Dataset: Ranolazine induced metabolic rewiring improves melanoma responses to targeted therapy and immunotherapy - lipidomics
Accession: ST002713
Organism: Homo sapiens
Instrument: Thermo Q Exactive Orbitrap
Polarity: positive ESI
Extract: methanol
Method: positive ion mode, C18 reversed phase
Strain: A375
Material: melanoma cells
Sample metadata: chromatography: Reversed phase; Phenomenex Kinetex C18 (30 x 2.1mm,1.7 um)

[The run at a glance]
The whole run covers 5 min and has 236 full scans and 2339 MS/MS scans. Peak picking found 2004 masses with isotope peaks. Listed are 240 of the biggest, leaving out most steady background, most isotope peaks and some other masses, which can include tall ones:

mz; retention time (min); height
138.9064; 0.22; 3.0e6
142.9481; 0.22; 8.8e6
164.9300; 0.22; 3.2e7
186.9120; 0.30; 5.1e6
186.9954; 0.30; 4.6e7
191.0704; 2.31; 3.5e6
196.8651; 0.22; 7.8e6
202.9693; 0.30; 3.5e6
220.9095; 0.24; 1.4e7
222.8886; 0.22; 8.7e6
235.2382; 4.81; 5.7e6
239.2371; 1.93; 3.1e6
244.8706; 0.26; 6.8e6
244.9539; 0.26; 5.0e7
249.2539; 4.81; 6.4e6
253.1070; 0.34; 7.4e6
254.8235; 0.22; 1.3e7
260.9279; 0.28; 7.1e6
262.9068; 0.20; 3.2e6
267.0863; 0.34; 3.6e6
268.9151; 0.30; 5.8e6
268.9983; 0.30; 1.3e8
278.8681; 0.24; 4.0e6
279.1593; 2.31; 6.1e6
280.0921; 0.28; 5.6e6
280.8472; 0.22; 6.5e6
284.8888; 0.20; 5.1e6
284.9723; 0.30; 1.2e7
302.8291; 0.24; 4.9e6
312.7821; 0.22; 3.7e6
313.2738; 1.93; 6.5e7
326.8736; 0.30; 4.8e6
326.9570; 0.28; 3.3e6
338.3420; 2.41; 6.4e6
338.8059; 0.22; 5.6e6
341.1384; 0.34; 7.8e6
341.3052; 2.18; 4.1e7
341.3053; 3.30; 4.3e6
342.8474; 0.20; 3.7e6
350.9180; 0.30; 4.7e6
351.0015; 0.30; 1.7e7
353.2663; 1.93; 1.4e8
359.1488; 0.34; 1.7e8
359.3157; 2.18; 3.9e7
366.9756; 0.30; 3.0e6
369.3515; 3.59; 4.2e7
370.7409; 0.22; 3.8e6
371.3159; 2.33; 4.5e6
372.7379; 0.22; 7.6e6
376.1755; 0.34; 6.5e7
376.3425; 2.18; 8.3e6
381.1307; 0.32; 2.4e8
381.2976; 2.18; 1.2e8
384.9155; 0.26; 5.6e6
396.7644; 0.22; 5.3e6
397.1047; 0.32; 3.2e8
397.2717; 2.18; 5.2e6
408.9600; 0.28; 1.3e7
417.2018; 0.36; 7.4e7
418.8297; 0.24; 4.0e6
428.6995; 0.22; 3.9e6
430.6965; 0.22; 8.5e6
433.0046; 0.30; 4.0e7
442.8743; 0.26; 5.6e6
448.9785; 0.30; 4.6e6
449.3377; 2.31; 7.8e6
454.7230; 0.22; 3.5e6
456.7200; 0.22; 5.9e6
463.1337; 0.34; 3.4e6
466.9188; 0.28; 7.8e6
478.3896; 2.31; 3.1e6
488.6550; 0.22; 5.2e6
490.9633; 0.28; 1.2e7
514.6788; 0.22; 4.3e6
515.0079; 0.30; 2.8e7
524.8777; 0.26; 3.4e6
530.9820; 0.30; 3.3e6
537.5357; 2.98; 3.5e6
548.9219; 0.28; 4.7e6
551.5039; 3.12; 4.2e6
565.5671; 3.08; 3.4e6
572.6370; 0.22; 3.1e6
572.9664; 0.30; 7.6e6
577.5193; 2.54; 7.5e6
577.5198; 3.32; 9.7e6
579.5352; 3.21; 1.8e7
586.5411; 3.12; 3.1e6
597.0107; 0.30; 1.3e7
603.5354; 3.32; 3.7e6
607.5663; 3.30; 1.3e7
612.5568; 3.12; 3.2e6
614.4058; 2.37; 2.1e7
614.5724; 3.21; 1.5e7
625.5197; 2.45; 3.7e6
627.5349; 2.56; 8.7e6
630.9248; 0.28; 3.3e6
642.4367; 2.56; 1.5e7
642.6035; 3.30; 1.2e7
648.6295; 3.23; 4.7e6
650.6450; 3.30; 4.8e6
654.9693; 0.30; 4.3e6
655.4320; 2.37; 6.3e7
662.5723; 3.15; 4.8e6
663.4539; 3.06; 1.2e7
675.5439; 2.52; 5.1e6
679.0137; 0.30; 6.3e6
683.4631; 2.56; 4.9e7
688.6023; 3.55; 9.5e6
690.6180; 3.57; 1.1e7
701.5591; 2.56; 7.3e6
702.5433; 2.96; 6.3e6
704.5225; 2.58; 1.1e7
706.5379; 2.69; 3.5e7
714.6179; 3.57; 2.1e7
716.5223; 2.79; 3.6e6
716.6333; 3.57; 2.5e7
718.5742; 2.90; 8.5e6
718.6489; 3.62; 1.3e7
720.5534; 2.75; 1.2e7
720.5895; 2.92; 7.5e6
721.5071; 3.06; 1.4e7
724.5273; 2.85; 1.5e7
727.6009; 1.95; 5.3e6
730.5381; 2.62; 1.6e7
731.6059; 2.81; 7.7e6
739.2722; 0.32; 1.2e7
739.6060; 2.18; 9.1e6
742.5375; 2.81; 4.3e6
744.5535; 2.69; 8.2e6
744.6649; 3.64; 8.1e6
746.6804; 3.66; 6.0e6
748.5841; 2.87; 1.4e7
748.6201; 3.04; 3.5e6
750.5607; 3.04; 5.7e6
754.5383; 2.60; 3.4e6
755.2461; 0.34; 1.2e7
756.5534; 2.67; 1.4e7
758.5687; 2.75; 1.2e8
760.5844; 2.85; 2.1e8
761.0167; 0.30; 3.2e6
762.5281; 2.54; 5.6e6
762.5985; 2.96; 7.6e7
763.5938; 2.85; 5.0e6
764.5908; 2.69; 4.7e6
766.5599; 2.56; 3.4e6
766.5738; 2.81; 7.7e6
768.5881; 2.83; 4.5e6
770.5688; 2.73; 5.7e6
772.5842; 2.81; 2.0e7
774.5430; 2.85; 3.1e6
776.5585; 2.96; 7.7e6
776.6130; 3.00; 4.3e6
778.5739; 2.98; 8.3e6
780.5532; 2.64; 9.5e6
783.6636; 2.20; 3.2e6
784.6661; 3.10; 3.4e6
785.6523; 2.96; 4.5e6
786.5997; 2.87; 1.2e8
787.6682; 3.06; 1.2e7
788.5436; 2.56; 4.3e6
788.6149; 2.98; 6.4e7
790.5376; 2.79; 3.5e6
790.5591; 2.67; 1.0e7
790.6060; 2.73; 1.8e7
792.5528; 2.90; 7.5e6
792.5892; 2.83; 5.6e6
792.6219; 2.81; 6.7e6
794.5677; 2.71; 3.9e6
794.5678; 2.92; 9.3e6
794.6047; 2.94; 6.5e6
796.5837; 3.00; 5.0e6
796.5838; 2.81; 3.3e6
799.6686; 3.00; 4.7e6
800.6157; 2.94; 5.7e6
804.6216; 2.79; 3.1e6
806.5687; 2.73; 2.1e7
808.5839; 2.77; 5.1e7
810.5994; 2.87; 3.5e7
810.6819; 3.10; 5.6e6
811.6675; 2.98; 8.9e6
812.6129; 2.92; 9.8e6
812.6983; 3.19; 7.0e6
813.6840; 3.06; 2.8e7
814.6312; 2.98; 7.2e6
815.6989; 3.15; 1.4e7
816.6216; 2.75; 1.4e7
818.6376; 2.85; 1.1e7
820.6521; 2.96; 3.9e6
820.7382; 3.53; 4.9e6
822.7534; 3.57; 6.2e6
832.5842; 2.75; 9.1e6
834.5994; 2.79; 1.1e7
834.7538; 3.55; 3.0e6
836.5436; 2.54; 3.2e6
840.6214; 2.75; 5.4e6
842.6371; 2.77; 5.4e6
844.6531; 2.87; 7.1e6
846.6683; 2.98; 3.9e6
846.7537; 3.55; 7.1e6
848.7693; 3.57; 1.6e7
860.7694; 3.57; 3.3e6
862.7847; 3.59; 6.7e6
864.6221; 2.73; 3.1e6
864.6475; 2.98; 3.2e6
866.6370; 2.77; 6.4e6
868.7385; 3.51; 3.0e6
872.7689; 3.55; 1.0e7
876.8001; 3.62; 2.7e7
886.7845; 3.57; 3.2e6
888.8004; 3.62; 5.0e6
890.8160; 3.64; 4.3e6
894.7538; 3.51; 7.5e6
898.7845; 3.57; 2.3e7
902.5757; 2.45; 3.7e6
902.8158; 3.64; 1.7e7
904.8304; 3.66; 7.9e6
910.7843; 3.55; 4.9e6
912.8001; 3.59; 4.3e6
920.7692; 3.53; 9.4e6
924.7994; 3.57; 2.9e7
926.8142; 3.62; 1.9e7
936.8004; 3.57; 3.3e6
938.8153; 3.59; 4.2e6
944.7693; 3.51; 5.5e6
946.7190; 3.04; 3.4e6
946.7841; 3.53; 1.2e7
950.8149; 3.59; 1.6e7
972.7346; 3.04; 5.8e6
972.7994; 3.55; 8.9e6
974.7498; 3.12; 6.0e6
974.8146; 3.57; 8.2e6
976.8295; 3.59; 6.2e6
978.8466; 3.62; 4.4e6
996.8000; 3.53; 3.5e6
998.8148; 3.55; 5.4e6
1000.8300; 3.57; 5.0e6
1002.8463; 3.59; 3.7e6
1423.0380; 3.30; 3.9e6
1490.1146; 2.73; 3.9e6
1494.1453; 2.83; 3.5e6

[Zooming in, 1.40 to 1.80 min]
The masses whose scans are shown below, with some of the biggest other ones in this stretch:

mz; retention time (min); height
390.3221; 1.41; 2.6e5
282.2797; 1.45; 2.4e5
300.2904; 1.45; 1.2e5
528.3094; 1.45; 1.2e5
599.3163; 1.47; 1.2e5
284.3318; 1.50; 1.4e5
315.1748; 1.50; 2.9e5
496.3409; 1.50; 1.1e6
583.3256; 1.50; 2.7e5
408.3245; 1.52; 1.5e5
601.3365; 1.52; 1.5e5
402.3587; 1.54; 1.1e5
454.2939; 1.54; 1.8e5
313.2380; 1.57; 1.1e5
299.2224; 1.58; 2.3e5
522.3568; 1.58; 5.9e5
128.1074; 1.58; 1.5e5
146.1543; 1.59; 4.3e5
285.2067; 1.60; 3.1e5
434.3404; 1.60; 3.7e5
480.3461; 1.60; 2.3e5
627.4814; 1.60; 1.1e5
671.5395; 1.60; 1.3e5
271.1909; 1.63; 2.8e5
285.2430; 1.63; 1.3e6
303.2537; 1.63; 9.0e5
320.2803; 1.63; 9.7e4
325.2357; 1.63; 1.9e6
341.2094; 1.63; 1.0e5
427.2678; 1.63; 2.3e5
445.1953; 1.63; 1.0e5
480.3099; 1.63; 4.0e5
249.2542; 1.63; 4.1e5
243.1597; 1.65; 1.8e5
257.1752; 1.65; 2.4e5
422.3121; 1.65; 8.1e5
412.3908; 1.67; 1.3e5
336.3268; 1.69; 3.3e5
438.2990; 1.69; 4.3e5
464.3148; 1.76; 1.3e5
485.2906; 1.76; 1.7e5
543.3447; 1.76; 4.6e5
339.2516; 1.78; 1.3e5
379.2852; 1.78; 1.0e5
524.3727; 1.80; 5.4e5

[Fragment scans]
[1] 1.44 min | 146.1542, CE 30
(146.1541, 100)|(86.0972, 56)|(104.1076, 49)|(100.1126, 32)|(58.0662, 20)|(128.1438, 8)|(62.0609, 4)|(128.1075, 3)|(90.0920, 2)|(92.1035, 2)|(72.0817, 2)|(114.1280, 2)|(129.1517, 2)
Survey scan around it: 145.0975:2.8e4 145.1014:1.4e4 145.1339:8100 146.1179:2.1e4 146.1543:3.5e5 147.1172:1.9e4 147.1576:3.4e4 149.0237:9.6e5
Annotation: C8H20NO+; most likely C8H19NO as [M+H]+. No structure assigned.
Candidates for C8H19NO [M+H]+, with the chance of each: 31% N-ethyl-N-propylpropan-1-amine oxide, CCC[N+]([O-])(CC)CCC | 6% CCCC[N+](C)([O-])CCC (in silico) | 63% none of these

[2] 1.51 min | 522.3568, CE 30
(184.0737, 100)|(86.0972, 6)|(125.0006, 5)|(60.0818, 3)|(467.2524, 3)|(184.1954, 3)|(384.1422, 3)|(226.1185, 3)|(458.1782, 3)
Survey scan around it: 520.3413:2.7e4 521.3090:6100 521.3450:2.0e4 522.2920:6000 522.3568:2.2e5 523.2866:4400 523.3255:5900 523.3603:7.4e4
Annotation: Peaks explained: 184.0737 C5H15NO4P+, 125.0006 C2H6O4P+, 86.0972 C5H12N+. Ion formula C26H53NO7P+; adduct and structure open.

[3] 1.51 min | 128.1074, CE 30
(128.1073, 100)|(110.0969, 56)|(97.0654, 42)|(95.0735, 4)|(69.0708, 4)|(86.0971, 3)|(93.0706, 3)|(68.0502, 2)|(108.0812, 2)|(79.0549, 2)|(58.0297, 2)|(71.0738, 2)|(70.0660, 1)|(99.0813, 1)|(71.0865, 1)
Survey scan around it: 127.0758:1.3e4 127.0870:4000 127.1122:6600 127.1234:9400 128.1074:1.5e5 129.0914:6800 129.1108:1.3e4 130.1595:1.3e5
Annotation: Fragment formulas: 110.0969 C7H12N+, 97.0654 C6H9O+. C7H14NO+; most likely C7H13NO as [M+H]+. No structure assigned.
Candidates for C7H13NO [M+H]+, with the chance of each: 21% 5-methyliminohexan-2-one, CN=C(C)CCC(C)=O | 79% none of these

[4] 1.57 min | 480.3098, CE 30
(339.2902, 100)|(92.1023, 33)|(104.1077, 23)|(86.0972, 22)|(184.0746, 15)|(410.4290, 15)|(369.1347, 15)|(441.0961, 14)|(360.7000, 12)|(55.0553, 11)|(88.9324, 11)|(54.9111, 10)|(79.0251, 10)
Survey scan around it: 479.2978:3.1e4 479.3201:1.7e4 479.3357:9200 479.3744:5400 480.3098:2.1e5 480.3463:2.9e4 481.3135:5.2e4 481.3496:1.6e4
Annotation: Fragment formulas: 339.2902 C21H39O3+, 184.0746 C5H15NO4P+, 104.1077 C5H14NO+, 86.0972 C5H12N+, 55.0553 C4H7+. Ion formula probably C23H47NO7P+. Class: Glycerophospholipids.

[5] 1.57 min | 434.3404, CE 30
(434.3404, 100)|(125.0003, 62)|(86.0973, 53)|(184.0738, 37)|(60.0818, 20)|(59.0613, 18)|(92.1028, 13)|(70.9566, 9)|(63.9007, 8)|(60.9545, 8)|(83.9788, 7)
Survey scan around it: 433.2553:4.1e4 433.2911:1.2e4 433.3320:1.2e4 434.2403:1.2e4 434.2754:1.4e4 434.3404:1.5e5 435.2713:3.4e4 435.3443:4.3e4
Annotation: C23H49NO4P+; most likely C23H48NO4P as [M+H]+. No structure assigned.

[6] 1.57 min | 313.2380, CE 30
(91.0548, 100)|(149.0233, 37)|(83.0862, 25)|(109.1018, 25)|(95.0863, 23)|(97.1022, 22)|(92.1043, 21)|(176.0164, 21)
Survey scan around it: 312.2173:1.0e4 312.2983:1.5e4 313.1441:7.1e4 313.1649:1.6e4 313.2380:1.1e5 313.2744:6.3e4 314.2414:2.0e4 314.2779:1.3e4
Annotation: C18H33O4+; most likely C18H32O4 as [M+H]+. No structure assigned. The spectrum may be mixed.

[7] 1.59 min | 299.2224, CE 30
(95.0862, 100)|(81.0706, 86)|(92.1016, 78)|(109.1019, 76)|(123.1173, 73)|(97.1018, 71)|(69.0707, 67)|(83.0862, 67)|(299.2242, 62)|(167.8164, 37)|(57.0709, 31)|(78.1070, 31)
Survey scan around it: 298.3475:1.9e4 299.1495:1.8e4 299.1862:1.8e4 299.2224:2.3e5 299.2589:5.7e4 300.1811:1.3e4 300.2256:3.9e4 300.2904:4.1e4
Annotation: Ion formula probably C17H31O4+.

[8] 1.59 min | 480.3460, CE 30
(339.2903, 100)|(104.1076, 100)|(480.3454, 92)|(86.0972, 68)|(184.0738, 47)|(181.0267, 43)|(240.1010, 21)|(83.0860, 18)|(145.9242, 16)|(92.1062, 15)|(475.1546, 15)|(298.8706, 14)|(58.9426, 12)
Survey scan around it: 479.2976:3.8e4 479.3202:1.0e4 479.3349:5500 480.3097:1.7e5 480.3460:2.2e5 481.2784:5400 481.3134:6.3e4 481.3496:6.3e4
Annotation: C24H51NO6P+; most likely C24H50NO6P as [M+H]+. No structure assigned. This scan alone may not settle the call.

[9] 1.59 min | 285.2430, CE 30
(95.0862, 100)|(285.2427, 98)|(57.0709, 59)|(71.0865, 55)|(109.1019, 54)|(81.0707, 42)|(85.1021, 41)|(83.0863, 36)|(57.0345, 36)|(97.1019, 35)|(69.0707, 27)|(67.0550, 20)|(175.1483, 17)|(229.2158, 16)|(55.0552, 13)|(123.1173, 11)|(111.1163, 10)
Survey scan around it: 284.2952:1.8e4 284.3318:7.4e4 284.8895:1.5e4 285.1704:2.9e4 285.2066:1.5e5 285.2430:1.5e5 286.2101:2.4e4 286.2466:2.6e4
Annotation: Ion formula C17H33O3+; adduct and structure open.

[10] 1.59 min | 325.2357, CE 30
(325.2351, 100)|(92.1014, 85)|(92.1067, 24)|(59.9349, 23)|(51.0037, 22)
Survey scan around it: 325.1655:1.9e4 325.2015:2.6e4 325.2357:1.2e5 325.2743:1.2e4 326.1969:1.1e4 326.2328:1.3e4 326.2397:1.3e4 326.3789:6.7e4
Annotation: Ion formula probably C17H34NaO4+. Another ion of the same compound would help confirm this. Much of the strong signal is not assigned to this ion.

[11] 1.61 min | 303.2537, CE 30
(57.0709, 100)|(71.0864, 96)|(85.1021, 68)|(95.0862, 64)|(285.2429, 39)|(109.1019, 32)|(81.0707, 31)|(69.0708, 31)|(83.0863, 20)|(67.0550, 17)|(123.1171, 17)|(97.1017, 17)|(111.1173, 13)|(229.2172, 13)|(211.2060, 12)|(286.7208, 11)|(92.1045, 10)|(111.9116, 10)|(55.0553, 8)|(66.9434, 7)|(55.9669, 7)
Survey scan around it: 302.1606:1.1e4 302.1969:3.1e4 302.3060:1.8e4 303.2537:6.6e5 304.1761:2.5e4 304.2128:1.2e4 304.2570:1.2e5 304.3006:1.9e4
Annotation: Comes out with scan 10, and the two masses fit one molecule, C17H34O4, as [M+Na]+ there and [M+H]+ here. Assigned product ions: 71.0864 C5H11+, 57.0709 C4H9+. Lipid MG 14:0 (C17H34O4, [M+H]+), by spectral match.

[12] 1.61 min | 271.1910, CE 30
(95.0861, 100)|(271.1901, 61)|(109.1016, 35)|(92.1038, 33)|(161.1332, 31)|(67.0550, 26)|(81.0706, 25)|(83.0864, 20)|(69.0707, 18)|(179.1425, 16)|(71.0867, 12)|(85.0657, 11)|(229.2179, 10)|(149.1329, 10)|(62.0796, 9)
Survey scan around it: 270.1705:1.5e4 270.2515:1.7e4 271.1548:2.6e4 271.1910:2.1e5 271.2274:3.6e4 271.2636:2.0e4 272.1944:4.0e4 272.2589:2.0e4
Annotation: Fragments with one fitting formula: 109.1016 C8H13+, 95.0861 C7H11+, 83.0864 C6H11+, 81.0706 C6H9+, 67.0550 C5H7+. No confident formula. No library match.

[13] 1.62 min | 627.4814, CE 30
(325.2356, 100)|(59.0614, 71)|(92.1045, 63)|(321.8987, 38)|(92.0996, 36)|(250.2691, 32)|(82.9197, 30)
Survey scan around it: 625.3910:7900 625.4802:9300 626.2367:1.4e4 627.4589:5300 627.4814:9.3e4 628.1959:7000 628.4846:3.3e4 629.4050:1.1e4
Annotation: Comes out with scan 11, and together they fit one molecule, C17H34O4, as [M+H]+ there and [2M+Na]+ here. So this ion is probably C34H68NaO8+.

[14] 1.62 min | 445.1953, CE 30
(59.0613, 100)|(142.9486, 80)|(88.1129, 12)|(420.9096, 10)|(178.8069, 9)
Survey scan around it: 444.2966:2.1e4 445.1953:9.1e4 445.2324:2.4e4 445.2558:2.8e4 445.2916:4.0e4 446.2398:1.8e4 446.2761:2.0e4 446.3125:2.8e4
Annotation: Fragments with one fitting formula: 88.1129 C5H14N+, 59.0613 C2H7N2+. No confident formula. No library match. The spectrum may be mixed.

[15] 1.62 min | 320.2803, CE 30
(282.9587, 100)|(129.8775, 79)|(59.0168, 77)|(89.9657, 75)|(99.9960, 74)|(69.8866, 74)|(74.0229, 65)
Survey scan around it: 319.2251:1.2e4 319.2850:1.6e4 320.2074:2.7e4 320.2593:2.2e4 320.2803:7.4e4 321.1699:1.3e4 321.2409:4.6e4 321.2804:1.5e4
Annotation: Appears at about the same time as scan 10, and together they fit one molecule, C17H34O4, as [M+Na]+ there and [M+NH4]+ here. The ion is then C17H38NO4+.

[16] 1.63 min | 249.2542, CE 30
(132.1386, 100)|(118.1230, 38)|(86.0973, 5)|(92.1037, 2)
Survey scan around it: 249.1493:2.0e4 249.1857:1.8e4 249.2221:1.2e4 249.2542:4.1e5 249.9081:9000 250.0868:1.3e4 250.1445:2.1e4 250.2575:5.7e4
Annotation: Fragments with one fitting formula: 132.1386 C7H18NO+, 118.1230 C6H16NO+. No confident formula. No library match.

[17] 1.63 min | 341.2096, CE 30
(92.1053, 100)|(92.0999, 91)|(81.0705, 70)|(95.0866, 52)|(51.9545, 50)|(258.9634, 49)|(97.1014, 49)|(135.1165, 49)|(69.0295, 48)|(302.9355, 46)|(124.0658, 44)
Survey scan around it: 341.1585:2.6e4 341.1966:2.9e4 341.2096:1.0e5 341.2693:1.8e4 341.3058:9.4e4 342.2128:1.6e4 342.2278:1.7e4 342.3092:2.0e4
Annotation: Appears at about the same time as scan 11, and the two masses fit one molecule, C17H34O4, as [M+H]+ there and [M+K]+ here. So this ion is probably C17H34KO4+.

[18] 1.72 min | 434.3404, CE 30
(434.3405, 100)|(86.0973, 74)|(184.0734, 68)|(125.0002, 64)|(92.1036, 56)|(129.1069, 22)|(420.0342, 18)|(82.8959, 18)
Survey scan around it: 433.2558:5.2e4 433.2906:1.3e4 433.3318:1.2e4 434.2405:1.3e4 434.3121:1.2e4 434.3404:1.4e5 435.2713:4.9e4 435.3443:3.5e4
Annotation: Fragment formulas: 184.0734 C5H15NO4P+, 125.0002 C2H6O4P+, 86.0973 C5H12N+. C23H49NO4P+; most likely C23H48NO4P as [M+H]+. No structure assigned.
Candidates for C23H48NO4P [M+H]+, with the chance of each: 14% oleylphosphocholine, CCCCCCCCC=CCCCCCCCCOP(=O)([O-])OCC[N+](C)(C)C | 86% none of these

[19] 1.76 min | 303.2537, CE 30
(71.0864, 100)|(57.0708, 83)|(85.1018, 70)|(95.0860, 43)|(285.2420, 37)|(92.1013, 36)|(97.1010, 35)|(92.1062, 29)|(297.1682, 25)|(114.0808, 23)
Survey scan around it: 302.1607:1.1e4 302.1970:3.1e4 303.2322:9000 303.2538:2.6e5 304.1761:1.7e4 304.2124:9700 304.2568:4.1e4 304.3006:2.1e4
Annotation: Comes out with scan 10, and the two masses fit one molecule, C17H34O4, as [M+Na]+ there and [M+H]+ here. That would make the ion C17H35O4+.

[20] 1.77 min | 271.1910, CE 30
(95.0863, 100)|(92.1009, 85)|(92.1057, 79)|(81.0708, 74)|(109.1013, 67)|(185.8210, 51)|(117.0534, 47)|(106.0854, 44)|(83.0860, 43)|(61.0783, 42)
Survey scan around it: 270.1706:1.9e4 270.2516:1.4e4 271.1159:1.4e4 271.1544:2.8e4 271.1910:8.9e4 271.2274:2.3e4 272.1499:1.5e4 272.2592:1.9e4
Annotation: Ion formula probably C15H27O4+. This scan alone may not settle the call.

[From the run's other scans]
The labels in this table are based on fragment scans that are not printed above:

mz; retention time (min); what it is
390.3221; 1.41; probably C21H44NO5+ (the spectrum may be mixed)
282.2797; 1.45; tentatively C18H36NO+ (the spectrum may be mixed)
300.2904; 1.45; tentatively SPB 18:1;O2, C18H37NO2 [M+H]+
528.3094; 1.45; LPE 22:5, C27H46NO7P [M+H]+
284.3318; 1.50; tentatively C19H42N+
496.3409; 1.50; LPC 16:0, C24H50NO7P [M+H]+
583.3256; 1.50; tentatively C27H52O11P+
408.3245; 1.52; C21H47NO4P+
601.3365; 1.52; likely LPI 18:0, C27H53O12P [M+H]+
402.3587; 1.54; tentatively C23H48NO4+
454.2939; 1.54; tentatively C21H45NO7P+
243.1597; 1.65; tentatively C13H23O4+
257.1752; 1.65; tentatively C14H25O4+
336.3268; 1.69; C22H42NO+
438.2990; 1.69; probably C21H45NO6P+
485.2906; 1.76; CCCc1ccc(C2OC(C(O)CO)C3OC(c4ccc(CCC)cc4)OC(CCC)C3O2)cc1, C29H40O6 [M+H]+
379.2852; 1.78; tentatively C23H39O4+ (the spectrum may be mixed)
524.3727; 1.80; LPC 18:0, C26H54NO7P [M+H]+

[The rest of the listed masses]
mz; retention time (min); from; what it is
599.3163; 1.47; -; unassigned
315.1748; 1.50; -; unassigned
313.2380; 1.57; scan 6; probably C18H32O4 [M+H]+ (the spectrum may be mixed)
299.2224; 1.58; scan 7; tentatively C17H31O4+
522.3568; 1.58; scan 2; C26H53NO7P+
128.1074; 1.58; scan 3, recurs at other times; probably C7H13NO [M+H]+ (perhaps background, or a peak's tail)
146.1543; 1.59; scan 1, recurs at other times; probably C8H19NO [M+H]+ (perhaps background, or a peak's tail)
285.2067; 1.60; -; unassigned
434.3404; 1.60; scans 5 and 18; probably C23H48NO4P [M+H]+
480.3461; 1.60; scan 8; probably C24H50NO6P [M+H]+
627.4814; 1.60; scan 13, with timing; probably [2M+Na]+ of the molecule that gives 303.2537 (putatively MG 14:0)
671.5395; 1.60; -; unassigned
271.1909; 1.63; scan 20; tentatively C15H27O4+
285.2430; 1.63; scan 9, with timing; probably [M+H-H2O]+ of the molecule that gives 303.2537 (putatively MG 14:0)
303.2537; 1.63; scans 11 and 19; putatively MG 14:0, C17H34O4 [M+H]+
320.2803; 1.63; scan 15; tentatively C17H38NO4+ (the spectrum may be mixed)
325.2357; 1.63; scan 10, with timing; probably [M+Na]+ of the molecule that gives 303.2537 (putatively MG 14:0)
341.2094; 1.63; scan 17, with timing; probably [M+K]+ of the molecule that gives 303.2537 (putatively MG 14:0)
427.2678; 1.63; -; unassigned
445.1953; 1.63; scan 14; unassigned
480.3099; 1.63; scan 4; tentatively C23H47NO7P+
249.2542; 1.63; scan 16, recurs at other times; unassigned (perhaps background, or a peak's tail)
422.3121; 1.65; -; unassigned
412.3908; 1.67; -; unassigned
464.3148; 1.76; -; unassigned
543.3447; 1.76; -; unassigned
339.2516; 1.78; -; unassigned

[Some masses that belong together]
- At 1.63 min, 5 masses probably come from one molecule, putatively MG 14:0 (C17H34O4): 303.2537 [M+H]+, 325.2357 [M+Na]+, 341.2094 [M+K]+, 285.2430 [M+H-H2O]+ and 627.4814 [2M+Na]+.